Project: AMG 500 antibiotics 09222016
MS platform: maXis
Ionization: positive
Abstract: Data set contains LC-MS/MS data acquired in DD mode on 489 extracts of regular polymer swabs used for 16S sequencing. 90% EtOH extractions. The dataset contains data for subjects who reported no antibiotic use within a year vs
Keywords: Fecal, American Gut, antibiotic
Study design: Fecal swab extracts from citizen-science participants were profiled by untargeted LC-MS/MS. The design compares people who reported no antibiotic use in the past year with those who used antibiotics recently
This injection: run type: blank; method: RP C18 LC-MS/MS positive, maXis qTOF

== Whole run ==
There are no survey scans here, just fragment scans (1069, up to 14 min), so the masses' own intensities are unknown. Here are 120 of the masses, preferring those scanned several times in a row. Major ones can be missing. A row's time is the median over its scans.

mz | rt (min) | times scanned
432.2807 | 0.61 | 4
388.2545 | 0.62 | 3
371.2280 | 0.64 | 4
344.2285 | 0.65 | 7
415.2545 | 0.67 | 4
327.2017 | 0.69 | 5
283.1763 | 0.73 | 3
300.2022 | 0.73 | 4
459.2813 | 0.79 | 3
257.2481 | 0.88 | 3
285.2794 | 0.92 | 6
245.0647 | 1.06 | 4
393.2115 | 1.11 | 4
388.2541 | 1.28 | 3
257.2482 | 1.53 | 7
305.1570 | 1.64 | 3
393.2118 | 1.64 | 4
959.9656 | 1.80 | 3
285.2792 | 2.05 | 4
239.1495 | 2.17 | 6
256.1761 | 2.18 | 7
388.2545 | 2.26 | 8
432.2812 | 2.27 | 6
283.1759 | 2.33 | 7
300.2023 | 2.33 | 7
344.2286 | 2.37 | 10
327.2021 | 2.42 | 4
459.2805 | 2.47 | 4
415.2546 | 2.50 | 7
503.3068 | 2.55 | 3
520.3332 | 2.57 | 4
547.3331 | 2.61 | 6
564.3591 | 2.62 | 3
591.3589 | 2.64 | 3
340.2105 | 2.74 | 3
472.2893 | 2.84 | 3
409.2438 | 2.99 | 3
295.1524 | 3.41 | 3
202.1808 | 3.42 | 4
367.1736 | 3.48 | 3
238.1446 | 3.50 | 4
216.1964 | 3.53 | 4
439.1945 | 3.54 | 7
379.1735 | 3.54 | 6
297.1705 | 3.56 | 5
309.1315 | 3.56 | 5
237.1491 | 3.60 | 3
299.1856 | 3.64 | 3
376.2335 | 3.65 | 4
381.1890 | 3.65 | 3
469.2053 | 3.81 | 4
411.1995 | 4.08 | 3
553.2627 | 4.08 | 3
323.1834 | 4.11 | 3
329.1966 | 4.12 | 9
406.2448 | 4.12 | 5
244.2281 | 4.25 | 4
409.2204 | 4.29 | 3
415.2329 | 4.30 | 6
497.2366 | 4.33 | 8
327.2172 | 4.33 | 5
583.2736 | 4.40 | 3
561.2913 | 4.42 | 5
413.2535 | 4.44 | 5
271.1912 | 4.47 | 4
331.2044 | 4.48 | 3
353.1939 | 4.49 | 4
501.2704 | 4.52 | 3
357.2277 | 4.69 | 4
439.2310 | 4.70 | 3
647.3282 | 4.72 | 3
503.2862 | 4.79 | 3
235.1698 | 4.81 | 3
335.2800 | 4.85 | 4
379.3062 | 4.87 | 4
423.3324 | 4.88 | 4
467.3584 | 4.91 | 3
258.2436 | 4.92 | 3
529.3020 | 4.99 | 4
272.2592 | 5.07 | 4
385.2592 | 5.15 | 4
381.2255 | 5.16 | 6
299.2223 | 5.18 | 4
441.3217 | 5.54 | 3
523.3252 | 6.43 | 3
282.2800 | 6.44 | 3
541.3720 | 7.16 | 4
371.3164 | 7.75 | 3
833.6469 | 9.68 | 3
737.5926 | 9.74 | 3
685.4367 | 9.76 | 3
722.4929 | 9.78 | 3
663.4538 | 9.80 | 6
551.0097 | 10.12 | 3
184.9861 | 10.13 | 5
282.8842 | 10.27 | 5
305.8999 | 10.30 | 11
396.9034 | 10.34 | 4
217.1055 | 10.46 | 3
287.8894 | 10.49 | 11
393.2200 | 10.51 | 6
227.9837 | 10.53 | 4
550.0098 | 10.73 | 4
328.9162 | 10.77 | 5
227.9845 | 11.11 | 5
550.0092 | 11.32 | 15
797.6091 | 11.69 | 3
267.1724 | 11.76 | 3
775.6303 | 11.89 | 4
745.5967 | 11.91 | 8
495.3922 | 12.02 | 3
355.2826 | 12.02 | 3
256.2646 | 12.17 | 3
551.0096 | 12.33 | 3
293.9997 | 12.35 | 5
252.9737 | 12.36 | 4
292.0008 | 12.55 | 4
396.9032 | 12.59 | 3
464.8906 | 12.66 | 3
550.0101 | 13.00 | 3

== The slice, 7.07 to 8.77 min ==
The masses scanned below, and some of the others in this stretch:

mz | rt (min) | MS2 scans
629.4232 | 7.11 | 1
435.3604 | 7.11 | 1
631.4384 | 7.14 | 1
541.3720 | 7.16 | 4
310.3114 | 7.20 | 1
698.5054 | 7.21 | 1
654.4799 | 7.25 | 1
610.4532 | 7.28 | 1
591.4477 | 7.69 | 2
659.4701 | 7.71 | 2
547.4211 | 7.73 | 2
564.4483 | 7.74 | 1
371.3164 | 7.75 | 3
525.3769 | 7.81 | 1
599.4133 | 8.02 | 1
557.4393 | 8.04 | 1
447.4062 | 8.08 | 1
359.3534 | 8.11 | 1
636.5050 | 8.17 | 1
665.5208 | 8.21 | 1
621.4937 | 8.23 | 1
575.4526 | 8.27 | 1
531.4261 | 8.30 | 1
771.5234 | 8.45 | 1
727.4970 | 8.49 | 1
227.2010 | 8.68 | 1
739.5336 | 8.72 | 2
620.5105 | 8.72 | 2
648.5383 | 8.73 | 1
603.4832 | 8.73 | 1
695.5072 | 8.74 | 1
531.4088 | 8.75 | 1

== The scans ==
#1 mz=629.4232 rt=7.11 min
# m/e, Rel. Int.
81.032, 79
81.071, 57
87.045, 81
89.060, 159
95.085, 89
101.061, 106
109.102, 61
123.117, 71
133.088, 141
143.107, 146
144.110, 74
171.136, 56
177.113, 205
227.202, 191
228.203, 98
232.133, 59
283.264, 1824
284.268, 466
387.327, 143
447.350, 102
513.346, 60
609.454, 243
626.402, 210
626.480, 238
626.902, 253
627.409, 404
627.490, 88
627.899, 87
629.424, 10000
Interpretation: Best ion formula, uncertain: C32H62NaO10+. Confidence 0.69.
Structure candidates for C32H62O10 [M+Na]+, most likely first: 0.32 CCCCCCCCCCCC(=O)OCCOCCOCCOCCOCCOCCOCCOC(=O)CCCCC; 0.68 something else
Annotated peaks: 81.032 C3H6NaO+; 87.045 C4H7O2+; 89.060 C4H9O2+; 95.085 C7H11+; 101.061 C5H9O2+; 143.107 C8H15O2+; 177.113 C8H17O4+; 283.264 C18H35O2+; 629.424 precursor

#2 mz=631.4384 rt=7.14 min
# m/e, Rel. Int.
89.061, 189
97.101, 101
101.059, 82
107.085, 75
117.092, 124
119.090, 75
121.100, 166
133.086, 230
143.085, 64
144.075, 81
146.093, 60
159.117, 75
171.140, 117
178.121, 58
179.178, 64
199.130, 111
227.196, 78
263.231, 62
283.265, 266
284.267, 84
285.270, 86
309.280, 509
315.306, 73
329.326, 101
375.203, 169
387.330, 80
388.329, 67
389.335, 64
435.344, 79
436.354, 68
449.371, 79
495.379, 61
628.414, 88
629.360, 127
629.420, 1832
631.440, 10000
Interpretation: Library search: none. Formula: undetermined. By mass alone: 133.086 C6H13O3+, 97.101 C7H13+.

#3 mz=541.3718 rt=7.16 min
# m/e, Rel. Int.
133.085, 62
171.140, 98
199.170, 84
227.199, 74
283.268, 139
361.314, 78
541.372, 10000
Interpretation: Best ion formula, uncertain: C28H54NaO8+. This scan alone may not settle the call.

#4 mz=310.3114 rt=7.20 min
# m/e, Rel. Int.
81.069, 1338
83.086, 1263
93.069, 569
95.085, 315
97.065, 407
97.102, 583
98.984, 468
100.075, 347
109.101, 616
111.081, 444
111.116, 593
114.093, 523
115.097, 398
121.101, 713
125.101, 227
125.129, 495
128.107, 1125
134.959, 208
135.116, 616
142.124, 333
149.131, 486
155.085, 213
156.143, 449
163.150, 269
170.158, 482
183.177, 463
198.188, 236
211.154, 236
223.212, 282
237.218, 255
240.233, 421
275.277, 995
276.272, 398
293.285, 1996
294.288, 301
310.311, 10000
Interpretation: Tentatively the lipid FA 20:1 amide (C20H39NO, [M+H]+). Confidence 0.58.
Annotated peaks: 81.069 C6H9+; 83.086 C6H11+; 93.069 C7H9+; 95.085 C7H11+; 97.065 C6H9O+; 97.102 C7H13+; 109.101 C8H13+; 111.081 C7H11O+; 111.116 C8H15+; 121.101 C9H13+; 128.107 C7H14NO+; 135.116 C10H15+; 240.233 C15H30NO+; 293.285 C20H37O+; 310.311 precursor

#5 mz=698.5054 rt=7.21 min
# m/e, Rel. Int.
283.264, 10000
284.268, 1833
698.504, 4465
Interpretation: Best ion formula, uncertain: C35H72NO12+. Confidence 0.70.
Structure candidates for C35H68O12 [M+NH4]+, most likely first: 0.48 CCCCCCCCCCCCCCCC(=O)OCCOCCOCCOCCOCCOCCOCCOCCOCCC(=O)O; 0.09 CCCCCCCCCCCCCCCC(=O)OCCOCCOCCOCCOCCOCCOCCOCCOCC(=O)OC; 0.43 something else
Annotated peaks: 283.264 C18H35O2+; 698.504 precursor

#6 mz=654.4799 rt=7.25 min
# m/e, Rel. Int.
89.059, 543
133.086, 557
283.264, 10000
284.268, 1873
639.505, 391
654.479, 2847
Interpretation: Tentatively CCCCCCCCCCCCCCCC(=O)OCCOCCOCCOCCOCCOCCOCCOCC(=O)OC or a related isomer (C33H64O11, [M+NH4]+). Confidence 0.51.
Annotated peaks: 89.059 C4H9O2+; 133.086 C6H13O3+; 283.264 C18H35O2+; 654.479 precursor

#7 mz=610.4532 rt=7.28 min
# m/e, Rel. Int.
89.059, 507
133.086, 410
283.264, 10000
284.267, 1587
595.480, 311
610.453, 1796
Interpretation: Best ion formula, uncertain: C31H64NO10+. Confidence 0.58.
Structure candidates for C31H60O10 [M+NH4]+, most likely first: 0.36 CCCCCCCCCCCCCCCC(=O)OCCOCCOCCOCCOCCOCCOCC(=O)OC; 0.06 CCCCCCCCCCCCCCCC(=O)OCCOCCOCCOCCOCCOCCOCCC(=O)O; 0.58 something else
Annotated peaks: 89.059 C4H9O2+; 133.086 C6H13O3+; 283.264 C18H35O2+; 610.453 precursor

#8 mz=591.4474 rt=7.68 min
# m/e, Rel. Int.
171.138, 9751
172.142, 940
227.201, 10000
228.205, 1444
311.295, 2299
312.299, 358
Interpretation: [M+H]+ of C32H62O9; probably CCCCCCCCCCCC(=O)OCCOCCOCCOCCOCCOCCOC(=O)CCCCCCC or a near isomer. Confidence 0.73.
Annotated peaks: 171.138 C10H19O2+; 227.201 C14H27O2+; 311.295 C20H39O2+

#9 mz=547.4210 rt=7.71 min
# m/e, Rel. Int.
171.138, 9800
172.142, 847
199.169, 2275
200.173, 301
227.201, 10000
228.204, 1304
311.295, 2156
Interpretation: Tentatively CCCCCCCCCCCC(=O)OCCOCCOCCOCCOCCOC(=O)CCCCCCC or a related isomer (C30H58O8, [M+H]+). Confidence 0.70. Likely class: Glycerolipids.
Annotated peaks: 171.138 C10H19O2+; 199.169 C12H23O2+; 227.201 C14H27O2+; 311.295 C20H39O2+

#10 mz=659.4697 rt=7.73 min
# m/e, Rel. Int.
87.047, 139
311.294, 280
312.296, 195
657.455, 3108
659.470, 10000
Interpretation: C34H68NaO10+; most likely C34H68O10 as [M+Na]+. No structure assigned.

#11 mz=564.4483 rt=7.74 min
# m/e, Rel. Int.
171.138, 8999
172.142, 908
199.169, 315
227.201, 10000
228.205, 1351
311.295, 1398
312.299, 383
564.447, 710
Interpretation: Comes out with scan 9, and the two masses fit one molecule, C30H58O8, as [M+H]+ there and [M+NH4]+ here. Tentatively CCCCCCCCCCCC(=O)OCCOCCOCCOCCOCCOC(=O)CCCCCCC or a related isomer (C30H58O8, [M+NH4]+). Confidence 0.53.
Structure candidates for C30H58O8 [M+NH4]+, most likely first: 0.42 CCCCCCCCCCCC(=O)OCCOCCOCCOCCOCCOC(=O)CCCCCCC; 0.07 CCCCCCCCCCCC(=O)OCCOCCOCCOCCOCCOC(=O)C(CC)CCCC; 0.51 something else
Annotated peaks: 171.138 C10H19O2+; 227.201 C14H27O2+; 311.295 C20H39O2+; 564.447 precursor

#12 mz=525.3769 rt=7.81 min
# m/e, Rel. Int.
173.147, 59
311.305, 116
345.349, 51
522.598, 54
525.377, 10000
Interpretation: Best ion formula, uncertain: C28H54NaO7+. Another ion of the same compound would help confirm this.

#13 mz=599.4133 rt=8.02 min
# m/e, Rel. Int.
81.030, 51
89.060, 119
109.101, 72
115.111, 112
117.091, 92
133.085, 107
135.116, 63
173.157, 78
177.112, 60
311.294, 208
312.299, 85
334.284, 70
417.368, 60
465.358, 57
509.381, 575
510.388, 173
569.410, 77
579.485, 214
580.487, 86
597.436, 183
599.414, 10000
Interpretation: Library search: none. Formula: undetermined. By mass alone: 109.101 C8H13+, 89.060 C4H9O2+. Commonly read as 89.060 (polyethylene glycol unit), though other structures fit.

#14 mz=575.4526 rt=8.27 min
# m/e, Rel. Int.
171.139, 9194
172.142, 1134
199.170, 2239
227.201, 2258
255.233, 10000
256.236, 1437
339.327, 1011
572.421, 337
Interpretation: Best ion formula, uncertain: C32H63O8+. Confidence 0.64.
Structure candidates for C32H62O8 [M+H]+, most likely first: 0.16 CCCCCCCCCCCCCC(=O)OCCOCCOCCOCCOCCOC(=O)CCCCCCC (in silico); 0.84 something else
Annotated peaks: 171.139 C10H19O2+; 199.170 C12H23O2+; 227.201 C14H27O2+; 255.233 C16H31O2+; 339.327 C22H43O2+

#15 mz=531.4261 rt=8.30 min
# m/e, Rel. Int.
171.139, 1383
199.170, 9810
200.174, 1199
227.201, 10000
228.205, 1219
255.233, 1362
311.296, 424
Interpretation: Best ion formula, uncertain: C30H59O7+. Confidence 0.59.
Structure candidates for C30H58O7 [M+H]+, most likely first: 0.48 CCCCCCCCCCCC(=O)OCCOCCOCCOCCOC(=O)CCCCCCCCC; 0.52 something else
Annotated peaks: 171.139 C10H19O2+; 199.170 C12H23O2+; 227.201 C14H27O2+; 255.233 C16H31O2+; 311.296 C20H39O2+

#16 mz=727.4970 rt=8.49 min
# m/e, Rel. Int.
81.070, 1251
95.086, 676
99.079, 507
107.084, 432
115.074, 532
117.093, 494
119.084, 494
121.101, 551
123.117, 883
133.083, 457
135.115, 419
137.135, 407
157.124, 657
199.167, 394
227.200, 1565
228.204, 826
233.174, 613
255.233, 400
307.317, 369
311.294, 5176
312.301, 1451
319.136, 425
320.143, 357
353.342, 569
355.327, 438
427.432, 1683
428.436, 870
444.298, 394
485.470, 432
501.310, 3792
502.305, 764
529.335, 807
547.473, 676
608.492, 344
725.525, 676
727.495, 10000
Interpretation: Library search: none. Formula: undetermined. By mass alone: 123.117 C9H15+, 121.101 C9H13+, 95.086 C7H11+, 81.070 C6H9+.

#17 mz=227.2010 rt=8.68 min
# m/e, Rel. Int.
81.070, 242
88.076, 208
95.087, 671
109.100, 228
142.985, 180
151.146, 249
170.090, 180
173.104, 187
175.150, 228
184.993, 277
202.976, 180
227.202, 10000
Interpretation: Best ion formula, uncertain: C14H27O2+.

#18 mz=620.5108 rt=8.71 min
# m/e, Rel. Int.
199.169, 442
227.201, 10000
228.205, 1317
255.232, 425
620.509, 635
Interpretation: Tentatively CCCCCCCCCCCC(=O)OCCOCCOCCOCCOCCOC(=O)CCCCCCCCCCC or a related isomer (C34H66O8, [M+NH4]+). Confidence 0.57. Likely class: Fatty Acyls.
Annotated peaks: 199.169 C12H23O2+; 227.201 C14H27O2+; 255.232 C16H31O2+; 620.509 precursor

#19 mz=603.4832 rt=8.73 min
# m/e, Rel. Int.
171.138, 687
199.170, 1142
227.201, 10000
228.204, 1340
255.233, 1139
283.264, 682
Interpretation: Appears at about the same time as scan 18, and together they fit one molecule, C34H66O8, as [M+NH4]+ there and [M+H]+ here. The ion is then C34H67O8+.
Annotated peaks: 171.138 C10H19O2+; 199.170 C12H23O2+; 227.201 C14H27O2+; 255.233 C16H31O2+; 283.264 C18H35O2+

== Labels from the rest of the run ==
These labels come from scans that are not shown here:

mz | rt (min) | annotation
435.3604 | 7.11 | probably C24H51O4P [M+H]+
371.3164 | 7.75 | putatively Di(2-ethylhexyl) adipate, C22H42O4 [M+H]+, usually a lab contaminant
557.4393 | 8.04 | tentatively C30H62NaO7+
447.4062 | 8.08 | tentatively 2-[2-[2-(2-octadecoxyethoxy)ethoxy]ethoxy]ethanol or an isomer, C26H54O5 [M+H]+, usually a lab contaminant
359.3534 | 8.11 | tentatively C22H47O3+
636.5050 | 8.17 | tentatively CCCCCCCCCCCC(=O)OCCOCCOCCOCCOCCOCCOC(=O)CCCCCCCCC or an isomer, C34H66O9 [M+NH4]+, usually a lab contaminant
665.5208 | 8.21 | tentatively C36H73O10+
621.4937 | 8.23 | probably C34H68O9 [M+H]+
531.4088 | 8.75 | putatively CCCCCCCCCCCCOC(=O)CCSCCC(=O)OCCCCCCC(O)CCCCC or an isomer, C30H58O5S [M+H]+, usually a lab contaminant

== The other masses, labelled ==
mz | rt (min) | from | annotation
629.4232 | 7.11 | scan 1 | tentatively C32H62NaO10+
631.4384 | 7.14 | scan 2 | unknown
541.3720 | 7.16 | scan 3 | tentatively C28H54NaO8+
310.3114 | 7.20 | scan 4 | tentatively FA 20:1 amide, C20H39NO [M+H]+
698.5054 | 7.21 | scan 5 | tentatively C35H72NO12+
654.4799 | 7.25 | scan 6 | tentatively CCCCCCCCCCCCCCCC(=O)OCCOCCOCCOCCOCCOCCOCCOCC(=O)OC or an isomer, C33H64O11 [M+NH4]+, usually a lab contaminant
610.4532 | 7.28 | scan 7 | tentatively C31H64NO10+
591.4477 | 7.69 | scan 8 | likely CCCCCCCCCCCC(=O)OCCOCCOCCOCCOCCOCCOC(=O)CCCCCCC or an isomer, C32H62O9 [M+H]+, usually a lab contaminant
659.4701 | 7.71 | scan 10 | probably C34H68O10 [M+Na]+
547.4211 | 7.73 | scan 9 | tentatively CCCCCCCCCCCC(=O)OCCOCCOCCOCCOCCOC(=O)CCCCCCC or an isomer, C30H58O8 [M+H]+, usually a lab contaminant
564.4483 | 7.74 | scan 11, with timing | probably [M+NH4]+ of the molecule that gives 547.4211 (tentatively CCCCCCCCCCCC(=O)OCCOCCOCCOCCOCCOC(=O)CCCCCCC or an isomer), usually a lab contaminant
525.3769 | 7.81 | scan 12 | tentatively C28H54NaO7+
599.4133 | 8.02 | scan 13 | unknown
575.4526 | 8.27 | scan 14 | tentatively C32H63O8+
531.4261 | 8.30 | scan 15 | tentatively C30H59O7+
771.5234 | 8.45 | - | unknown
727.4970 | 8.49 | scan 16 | unknown
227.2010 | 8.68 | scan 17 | tentatively C14H27O2+
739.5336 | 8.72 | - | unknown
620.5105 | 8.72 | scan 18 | tentatively CCCCCCCCCCCC(=O)OCCOCCOCCOCCOCCOC(=O)CCCCCCCCCCC or an isomer, C34H66O8 [M+NH4]+, usually a lab contaminant
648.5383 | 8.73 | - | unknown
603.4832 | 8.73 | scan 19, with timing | probably [M+H]+ of the molecule that gives 620.5105 (C34H66O8), usually a lab contaminant
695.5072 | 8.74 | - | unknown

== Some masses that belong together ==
- At 7.73 min, 2 masses probably come from one molecule, tentatively CCCCCCCCCCCC(=O)OCCOCCOCCOCCOCCOC(=O)CCCCCCC or an isomer (C30H58O8), usually a lab contaminant: 547.4211 [M+H]+ and 564.4483 [M+NH4]+.
- At 8.72 min, 2 masses probably come from one molecule, tentatively CCCCCCCCCCCC(=O)OCCOCCOCCOCCOCCOC(=O)CCCCCCCCCCC or an isomer (C34H66O8), usually a lab contaminant: 620.5105 [M+NH4]+ and 603.4832 [M+H]+.